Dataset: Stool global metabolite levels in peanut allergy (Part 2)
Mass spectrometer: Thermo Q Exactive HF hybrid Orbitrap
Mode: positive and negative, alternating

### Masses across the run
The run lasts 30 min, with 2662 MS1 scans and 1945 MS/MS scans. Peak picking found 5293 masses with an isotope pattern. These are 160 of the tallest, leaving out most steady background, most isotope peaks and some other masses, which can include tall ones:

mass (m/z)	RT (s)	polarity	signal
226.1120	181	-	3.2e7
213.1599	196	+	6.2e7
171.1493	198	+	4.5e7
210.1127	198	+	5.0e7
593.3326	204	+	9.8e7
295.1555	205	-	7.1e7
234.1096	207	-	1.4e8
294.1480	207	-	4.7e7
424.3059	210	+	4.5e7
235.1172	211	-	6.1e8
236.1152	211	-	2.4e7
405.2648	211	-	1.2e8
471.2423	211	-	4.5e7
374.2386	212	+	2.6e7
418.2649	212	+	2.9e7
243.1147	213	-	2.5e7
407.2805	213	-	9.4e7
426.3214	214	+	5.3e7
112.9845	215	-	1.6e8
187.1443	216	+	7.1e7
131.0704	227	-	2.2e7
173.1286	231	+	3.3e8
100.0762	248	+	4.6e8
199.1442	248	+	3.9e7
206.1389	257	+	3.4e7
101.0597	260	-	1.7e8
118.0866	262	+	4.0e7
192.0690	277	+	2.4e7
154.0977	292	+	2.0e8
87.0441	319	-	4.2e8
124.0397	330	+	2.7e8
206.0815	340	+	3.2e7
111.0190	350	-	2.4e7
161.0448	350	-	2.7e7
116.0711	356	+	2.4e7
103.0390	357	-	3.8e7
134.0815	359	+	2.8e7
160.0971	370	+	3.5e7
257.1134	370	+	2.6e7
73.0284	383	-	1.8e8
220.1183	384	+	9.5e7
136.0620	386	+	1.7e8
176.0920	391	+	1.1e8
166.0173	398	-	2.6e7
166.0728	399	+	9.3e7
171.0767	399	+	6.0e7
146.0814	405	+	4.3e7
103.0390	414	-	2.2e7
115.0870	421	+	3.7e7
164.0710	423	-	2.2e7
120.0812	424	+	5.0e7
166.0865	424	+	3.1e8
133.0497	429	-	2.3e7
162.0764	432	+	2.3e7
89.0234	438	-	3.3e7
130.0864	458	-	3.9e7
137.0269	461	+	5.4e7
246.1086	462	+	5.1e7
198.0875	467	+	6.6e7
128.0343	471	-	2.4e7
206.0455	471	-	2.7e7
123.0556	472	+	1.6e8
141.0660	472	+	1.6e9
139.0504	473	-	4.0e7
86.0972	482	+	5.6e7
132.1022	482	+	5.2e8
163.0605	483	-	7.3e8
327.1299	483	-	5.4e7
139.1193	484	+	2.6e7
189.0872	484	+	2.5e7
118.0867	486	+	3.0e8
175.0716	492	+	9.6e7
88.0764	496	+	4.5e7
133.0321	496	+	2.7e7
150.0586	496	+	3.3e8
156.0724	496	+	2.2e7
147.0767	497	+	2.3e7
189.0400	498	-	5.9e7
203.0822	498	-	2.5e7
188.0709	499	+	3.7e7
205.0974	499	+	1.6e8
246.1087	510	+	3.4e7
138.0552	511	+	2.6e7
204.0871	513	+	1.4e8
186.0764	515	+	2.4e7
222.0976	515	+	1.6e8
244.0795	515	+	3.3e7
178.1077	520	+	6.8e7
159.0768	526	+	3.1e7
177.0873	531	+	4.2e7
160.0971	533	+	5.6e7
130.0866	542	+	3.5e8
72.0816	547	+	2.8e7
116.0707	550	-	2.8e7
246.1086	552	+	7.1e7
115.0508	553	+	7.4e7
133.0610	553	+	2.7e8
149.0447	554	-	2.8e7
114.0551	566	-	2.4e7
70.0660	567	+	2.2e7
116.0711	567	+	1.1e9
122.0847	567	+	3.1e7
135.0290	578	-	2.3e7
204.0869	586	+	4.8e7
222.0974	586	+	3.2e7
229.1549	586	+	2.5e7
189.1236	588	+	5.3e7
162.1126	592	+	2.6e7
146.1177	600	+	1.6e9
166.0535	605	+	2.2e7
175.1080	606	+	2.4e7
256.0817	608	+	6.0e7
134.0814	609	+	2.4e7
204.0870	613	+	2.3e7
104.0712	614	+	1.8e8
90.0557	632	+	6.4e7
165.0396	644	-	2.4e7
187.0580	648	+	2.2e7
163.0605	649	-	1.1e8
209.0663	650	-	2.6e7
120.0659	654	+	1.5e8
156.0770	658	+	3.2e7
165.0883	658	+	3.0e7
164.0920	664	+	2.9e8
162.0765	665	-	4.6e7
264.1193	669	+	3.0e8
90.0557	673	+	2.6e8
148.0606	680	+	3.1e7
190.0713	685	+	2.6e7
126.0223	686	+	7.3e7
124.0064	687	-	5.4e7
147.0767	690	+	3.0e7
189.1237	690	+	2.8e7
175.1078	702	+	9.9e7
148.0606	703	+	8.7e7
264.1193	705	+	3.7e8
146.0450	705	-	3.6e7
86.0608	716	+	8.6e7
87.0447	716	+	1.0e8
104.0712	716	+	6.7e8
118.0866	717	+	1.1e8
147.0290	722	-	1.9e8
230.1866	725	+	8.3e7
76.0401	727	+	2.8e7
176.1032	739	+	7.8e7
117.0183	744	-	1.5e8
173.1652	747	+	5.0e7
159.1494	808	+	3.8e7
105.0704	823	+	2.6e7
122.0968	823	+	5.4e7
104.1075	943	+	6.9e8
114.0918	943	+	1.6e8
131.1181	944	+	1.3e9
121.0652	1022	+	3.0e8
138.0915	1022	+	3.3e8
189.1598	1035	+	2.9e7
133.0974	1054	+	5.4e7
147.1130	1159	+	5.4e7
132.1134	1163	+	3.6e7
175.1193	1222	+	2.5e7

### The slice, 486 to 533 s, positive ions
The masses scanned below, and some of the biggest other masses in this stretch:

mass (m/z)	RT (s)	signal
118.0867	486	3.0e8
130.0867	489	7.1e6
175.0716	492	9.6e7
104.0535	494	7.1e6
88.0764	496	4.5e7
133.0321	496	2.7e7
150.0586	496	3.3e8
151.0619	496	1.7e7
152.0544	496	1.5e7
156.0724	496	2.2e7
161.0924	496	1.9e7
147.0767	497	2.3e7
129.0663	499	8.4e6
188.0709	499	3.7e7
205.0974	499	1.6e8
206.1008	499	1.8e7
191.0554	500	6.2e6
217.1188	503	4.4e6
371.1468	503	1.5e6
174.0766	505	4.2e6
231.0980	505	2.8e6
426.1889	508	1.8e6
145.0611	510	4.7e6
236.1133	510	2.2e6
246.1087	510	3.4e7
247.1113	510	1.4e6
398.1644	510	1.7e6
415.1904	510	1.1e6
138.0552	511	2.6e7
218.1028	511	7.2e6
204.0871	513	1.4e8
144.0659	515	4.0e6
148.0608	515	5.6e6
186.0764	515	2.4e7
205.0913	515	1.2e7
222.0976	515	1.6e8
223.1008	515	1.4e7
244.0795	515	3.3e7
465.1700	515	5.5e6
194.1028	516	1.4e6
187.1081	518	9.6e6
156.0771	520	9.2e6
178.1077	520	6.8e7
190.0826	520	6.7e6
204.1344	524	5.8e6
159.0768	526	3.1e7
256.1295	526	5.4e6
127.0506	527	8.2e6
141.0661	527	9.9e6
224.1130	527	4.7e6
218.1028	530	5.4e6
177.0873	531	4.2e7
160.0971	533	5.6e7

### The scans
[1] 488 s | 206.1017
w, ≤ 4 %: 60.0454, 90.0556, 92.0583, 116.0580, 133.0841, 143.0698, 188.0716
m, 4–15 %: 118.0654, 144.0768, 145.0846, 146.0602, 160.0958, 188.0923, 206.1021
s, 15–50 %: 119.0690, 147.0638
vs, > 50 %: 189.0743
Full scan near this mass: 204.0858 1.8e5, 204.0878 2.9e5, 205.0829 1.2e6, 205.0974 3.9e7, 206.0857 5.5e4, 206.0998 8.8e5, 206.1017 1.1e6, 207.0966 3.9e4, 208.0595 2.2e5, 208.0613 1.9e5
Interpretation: Likely magnesium adduct ion: MgC8H17NO2Na+.

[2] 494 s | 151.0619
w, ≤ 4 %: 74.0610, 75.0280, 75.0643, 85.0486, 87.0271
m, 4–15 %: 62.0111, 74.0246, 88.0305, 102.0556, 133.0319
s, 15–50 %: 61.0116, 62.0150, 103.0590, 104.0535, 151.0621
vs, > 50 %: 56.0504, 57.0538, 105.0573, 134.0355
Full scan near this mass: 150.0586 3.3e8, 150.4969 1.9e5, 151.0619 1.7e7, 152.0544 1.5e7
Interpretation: Neutral losses: NH3 to 134.0355, CH2O2 to 105.0573, CH4S to 103.0590. Composition C5H12NO2S+; not identified further. The selected precursor is its M+1 isotope peak.

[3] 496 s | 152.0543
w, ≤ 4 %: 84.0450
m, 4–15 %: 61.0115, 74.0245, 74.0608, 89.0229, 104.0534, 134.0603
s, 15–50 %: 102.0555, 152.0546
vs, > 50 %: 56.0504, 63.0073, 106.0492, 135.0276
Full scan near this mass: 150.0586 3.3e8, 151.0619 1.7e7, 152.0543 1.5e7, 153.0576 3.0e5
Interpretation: Neutral losses: NH3 to 135.0276, CH2O2 to 106.0492. Small ions: 102.0555 C4H8NO2+, 89.0229 C3H5O3+, 74.0608 C3H8NO+, 74.0245 C2H4NO2+. No formula scored well. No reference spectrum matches.

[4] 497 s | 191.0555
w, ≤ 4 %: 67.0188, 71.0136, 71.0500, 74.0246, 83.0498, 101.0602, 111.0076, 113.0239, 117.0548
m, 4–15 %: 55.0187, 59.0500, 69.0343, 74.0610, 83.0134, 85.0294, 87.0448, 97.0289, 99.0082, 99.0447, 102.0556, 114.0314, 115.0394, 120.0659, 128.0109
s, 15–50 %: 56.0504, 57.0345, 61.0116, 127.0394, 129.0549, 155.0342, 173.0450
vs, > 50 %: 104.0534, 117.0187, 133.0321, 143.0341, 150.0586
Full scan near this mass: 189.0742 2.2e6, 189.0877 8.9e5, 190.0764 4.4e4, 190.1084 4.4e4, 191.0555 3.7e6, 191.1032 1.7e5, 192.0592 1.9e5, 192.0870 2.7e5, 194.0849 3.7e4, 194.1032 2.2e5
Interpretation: Neutral losses: H2O to 173.0450, 2 H2O to 155.0342, CH2O2 + H2O to 127.0394. Likely formula C7H10O6 ([M+H]+, ion C7H11O6+).

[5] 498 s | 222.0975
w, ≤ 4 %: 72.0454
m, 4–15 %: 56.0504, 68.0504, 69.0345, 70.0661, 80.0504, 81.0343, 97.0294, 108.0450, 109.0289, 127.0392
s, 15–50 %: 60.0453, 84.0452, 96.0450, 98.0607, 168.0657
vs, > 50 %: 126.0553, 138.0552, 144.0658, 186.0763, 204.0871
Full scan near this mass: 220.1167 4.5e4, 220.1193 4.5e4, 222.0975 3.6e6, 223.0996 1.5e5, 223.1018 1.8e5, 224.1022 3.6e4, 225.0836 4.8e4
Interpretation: N-acetylglucosamine, C8H15NO6, [M+H]+, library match (level 2). SMILES CC(=O)NC1C(O)OC(CO)C(O)C1O The spectrum does not separate it from N-Acetyl-D-Mannosamine (CC(=O)NC(C=O)C(O)C(O)C(O)CO). Class: Organic oxygen compounds > Organooxygen compounds.

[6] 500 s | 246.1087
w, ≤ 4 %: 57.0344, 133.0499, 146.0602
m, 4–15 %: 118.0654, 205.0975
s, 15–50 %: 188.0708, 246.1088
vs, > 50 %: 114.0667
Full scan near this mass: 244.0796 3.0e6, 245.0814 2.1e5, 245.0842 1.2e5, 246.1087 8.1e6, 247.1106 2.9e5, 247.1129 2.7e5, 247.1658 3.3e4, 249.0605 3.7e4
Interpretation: Neutral losses: C5H8O4 to 114.0667. Likely formula C9H15N3O5 ([M+H]+, ion C9H16N3O5+). A better scan would help confirm this.

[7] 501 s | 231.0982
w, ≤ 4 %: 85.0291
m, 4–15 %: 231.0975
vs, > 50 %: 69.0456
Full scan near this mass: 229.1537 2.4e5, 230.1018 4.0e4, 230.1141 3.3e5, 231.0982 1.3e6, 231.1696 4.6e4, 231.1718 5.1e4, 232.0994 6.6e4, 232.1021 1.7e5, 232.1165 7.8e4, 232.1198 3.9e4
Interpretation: Neutral losses: C6H10O5 to 69.0456. [M+H]+ of C9H14N2O5; best candidate, uncertain: 2-(hydroxymethyl)-6-imidazol-1-yloxane-3,4,5-triol, OCC1OC(n2ccnc2)C(O)C(O)C1O.
Ranked candidates for C9H14N2O5 [M+H]+:
  2-(hydroxymethyl)-6-imidazol-1-yloxane-3,4,5-triol, OCC1OC(n2ccnc2)C(O)C(O)C1O (52%)
  other (48%)

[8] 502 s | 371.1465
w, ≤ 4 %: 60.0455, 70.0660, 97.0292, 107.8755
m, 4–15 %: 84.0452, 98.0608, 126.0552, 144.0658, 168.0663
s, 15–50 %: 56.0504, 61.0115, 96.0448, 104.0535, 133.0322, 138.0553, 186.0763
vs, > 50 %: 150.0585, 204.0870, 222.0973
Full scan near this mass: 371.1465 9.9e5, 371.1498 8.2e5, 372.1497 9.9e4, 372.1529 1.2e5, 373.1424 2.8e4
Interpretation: Neutral losses: C8H13NO5 to 168.0663. Small ions: 168.0663 C8H10NO3+, 138.0553 C7H8NO2+, 126.0552 C6H8NO2+, 96.0448 C5H6NO+, 56.0504 C3H6N+. No formula scored well. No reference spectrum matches.

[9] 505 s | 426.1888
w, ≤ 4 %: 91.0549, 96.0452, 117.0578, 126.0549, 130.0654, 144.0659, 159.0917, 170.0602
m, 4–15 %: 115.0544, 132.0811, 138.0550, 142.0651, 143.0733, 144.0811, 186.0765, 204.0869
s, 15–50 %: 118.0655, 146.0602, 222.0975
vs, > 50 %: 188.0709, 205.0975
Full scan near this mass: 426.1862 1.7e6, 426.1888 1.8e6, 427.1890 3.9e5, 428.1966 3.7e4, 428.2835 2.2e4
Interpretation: Small ions: 144.0811 C10H10N+, 132.0811 C9H10N+, 118.0655 C8H8N+, 115.0544 C9H7+. Ranked ion formulas (unconfirmed): C19H28N3O8+, score 0.17. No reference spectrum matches.

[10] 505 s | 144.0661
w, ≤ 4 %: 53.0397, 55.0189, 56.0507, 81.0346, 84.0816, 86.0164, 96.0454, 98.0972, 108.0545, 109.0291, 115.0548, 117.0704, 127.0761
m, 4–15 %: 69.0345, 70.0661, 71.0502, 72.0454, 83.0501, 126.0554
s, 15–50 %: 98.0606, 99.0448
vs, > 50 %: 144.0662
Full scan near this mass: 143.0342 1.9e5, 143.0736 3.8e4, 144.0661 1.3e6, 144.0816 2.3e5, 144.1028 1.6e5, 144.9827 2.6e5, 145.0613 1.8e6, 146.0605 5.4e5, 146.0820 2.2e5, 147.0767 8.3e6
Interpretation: Appears at about the same time as scan 5, whose fragments include this mass, so it may be a piece broken off in the ion source. From this scan alone: Composition C6H10NO3+; not identified further. May be an in-source fragment.

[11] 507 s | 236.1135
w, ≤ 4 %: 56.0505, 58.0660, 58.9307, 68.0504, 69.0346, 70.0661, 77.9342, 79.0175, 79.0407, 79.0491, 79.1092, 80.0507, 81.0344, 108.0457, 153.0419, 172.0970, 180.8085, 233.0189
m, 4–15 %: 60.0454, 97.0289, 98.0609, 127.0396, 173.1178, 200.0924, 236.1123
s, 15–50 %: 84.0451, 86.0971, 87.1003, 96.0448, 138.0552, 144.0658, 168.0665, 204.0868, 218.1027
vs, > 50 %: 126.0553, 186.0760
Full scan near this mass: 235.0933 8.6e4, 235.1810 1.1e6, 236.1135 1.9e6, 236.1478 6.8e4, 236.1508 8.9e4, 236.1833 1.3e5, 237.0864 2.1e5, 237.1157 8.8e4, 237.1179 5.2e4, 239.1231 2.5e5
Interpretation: Composition C9H18NO6+; not identified further.

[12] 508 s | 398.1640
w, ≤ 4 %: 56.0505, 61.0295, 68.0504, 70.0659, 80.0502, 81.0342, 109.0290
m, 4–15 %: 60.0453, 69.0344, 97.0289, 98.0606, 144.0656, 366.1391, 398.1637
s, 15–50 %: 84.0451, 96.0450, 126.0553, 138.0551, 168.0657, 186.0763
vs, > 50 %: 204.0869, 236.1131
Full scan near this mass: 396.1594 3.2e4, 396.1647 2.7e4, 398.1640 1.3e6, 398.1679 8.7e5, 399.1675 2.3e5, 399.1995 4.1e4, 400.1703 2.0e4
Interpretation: Neutral losses: CH4O to 366.1391. [M+H]+ of C15H27NO11; a weak lead is COC1C(O)C(CO)OC(OC2C(O)C(CO)OC(O)C2NC(C)=O)C1O or something close to it. Class: Organooxygen compounds.

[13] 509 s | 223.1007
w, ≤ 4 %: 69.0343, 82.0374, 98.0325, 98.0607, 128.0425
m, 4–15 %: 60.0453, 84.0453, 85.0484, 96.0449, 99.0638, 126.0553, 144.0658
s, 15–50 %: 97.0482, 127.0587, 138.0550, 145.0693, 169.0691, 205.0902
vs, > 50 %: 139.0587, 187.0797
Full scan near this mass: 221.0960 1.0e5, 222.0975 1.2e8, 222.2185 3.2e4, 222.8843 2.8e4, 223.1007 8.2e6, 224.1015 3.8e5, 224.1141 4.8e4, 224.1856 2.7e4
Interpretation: Neutral losses: H2O to 205.0902, 2 H2O to 187.0797, 3 H2O to 169.0691. Composition C8H16NO6+; not identified further. The selected precursor is its M+1 isotope peak.

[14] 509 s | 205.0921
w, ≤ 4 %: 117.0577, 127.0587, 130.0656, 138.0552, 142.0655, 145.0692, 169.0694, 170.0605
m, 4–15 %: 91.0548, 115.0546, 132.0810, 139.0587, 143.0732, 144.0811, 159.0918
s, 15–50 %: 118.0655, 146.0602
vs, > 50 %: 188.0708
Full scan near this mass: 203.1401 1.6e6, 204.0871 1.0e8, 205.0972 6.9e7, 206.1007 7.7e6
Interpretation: Small ions: 144.0811 C10H10N+, 132.0810 C9H10N+. No formula scored well. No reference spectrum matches. The spectrum may be mixed.

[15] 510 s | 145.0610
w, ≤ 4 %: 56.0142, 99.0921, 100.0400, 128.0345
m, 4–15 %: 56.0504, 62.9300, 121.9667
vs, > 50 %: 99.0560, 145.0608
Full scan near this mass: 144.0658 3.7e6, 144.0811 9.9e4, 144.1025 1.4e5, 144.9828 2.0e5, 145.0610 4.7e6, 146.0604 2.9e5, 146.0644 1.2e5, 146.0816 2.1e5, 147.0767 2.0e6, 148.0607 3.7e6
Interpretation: Composition C5H9N2O3+; not identified further. Class: Carboxylic acids and derivatives.
Ranked candidates for C5H8N2O3 [M+H]+:
  2-oxo-1,3-diazinane-4-carboxylic acid, O=C1NCCC(C(=O)O)N1 (15%)
  5-methyl-2-oxoimidazolidine-4-carboxylic acid, CC1NC(=O)NC1C(=O)O (7%)
  NC1=NC(C(=O)O)CCO1 (in silico) (4%)
  CC1OC(N)=NC1C(=O)O (in silico) (3%)
  other (71%)

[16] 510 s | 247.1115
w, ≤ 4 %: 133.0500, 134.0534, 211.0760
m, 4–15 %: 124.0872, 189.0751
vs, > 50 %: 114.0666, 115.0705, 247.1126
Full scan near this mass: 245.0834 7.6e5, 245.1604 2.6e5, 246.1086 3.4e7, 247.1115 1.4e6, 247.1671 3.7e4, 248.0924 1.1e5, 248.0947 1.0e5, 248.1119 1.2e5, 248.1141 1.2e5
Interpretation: Likely formula C9H15N3O5 ([M+H]+, ion C9H16N3O5+). The selected precursor is its M+1 isotope peak.

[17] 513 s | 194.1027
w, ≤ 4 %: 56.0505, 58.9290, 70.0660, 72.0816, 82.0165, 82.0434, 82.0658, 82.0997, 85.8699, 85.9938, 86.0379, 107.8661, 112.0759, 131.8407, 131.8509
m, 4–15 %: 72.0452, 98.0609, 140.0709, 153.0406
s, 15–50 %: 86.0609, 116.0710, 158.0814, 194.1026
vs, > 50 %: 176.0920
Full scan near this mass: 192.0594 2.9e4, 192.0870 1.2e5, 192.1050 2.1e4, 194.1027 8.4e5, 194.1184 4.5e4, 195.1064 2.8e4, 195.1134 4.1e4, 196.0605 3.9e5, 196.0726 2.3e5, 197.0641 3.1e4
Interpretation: Likely formula C7H15NO5 ([M+H]+, ion C7H16NO5+). Class: Organooxygen compounds.
Ranked candidates for C7H15NO5 [M+H]+:
  5-(ethylamino)oxane-2,3,4,6-tetrol, CCNC1C(O)OC(O)C(O)C1O (5%)
  2-(ethylaminooxy)-3,4,5-trihydroxypentanal, CCNOC(C=O)C(O)C(O)CO (4%)
  N-Methylglucosamine, CNC(C=O)C(O)C(O)C(O)CO (3%)
  other (88%)

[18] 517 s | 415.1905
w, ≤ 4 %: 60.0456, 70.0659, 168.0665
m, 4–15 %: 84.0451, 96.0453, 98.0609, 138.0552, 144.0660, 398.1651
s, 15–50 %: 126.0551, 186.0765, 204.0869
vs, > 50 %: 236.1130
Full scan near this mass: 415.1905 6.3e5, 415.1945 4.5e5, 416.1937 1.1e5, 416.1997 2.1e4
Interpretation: Elutes with scan 12, and together they fit one molecule, C15H27NO11, as [M+H]+ there and [M+NH4]+ here. The ion is then C15H31N2O11+.

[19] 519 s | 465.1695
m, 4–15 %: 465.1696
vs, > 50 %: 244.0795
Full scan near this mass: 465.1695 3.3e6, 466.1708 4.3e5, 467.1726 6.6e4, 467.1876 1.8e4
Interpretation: This mass peaks at the same time as that of scan 5, and together they fit one molecule, C8H15NO6, as [M+H]+ there and [2M+Na]+ here. That would make the ion C16H30N2NaO12+.

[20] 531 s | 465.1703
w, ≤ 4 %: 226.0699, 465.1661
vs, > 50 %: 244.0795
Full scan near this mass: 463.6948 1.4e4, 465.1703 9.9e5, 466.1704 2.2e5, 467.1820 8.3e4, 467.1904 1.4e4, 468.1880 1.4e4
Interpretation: This mass peaks at the same time as that of scan 5, and together they fit one molecule, C8H15NO6, as [M+H]+ there and [2M+Na]+ here. The ion is then C16H30N2NaO12+.

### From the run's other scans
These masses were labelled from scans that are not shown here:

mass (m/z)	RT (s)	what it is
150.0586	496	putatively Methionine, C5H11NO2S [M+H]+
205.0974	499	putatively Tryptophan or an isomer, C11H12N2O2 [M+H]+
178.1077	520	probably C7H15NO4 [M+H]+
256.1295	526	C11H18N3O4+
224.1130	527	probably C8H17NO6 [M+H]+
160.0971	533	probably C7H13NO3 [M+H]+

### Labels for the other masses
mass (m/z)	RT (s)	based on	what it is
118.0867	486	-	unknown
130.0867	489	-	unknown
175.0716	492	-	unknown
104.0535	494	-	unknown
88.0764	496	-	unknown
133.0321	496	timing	probably [M+H-NH3]+ of the molecule that gives 150.0586 (putatively Methionine)
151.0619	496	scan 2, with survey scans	probably an isotope peak of 150.0586
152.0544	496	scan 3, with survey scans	probably an isotope peak of 150.0586
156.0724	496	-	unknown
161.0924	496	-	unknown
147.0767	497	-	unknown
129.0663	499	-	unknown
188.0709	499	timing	probably [M+H-NH3]+ of the molecule that gives 205.0974 (putatively Tryptophan or an isomer)
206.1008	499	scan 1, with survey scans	probably an isotope peak of 205.0974
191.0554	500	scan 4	probably C7H10O6 [M+H]+
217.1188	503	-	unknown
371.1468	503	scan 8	unknown
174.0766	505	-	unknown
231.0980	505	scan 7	tentatively 2-(hydroxymethyl)-6-imidazol-1-yloxane-3,4,5-triol, C9H14N2O5 [M+H]+
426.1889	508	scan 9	unknown
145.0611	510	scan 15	C5H9N2O3+
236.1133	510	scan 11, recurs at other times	C9H18NO6+ (perhaps background, or a peak's tail)
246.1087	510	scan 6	probably C9H15N3O5 [M+H]+
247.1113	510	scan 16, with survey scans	probably an isotope peak of 246.1087
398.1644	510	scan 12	tentatively COC1C(O)C(CO)OC(OC2C(O)C(CO)OC(O)C2NC(C)=O)C1O or an isomer, C15H27NO11 [M+H]+
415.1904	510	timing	probably [M+NH4]+ of the molecule that gives 398.1644 (C15H27NO11)
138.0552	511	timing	probably an in-source fragment of the molecule that gives 222.0976 (putatively N-acetylglucosamine or an isomer)
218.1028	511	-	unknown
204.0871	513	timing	probably [M+H-H2O]+ of the molecule that gives 222.0976 (putatively N-acetylglucosamine or an isomer)
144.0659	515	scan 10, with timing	C6H10NO3+, probably an in-source fragment of the molecule that gives 222.0976 (putatively N-acetylglucosamine or an isomer)
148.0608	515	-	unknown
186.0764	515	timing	probably [M+H-2H2O]+ of the molecule that gives 222.0976 (putatively N-acetylglucosamine or an isomer)
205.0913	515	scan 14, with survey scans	probably an isotope peak of 204.0871
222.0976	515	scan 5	putatively N-acetylglucosamine or an isomer, C8H15NO6 [M+H]+
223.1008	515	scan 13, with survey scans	probably an isotope peak of 222.0976
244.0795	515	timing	probably [M+Na]+ of the molecule that gives 222.0976 (putatively N-acetylglucosamine or an isomer)
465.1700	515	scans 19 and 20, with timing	probably [2M+Na]+ of the molecule that gives 222.0976 (putatively N-acetylglucosamine or an isomer)
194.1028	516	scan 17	probably C7H15NO5 [M+H]+
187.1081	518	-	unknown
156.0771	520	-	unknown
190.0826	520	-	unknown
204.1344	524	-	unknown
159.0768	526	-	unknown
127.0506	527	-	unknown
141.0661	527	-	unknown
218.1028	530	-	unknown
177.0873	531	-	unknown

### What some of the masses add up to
- At 496 s, 2 masses probably come from one molecule, putatively Methionine (C5H11NO2S): 150.0586 [M+H]+ and 133.0321 [M+H-NH3]+.
- At 499 s, 2 masses probably come from one molecule, putatively Tryptophan or an isomer (C11H12N2O2): 205.0974 [M+H]+ and 188.0709 [M+H-NH3]+.
- At 510 s, 2 masses probably come from one molecule, tentatively COC1C(O)C(CO)OC(OC2C(O)C(CO)OC(O)C2NC(C)=O)C1O or an isomer (C15H27NO11): 398.1644 [M+H]+ and 415.1904 [M+NH4]+.
- At 515 s, 7 masses probably come from one molecule, putatively N-acetylglucosamine or an isomer (C8H15NO6): 222.0976 [M+H]+, 244.0795 [M+Na]+, 204.0871 [M+H-H2O]+, 186.0764 [M+H-2H2O]+, 465.1700 [2M+Na]+, 138.0552 fragment and 144.0659 fragment.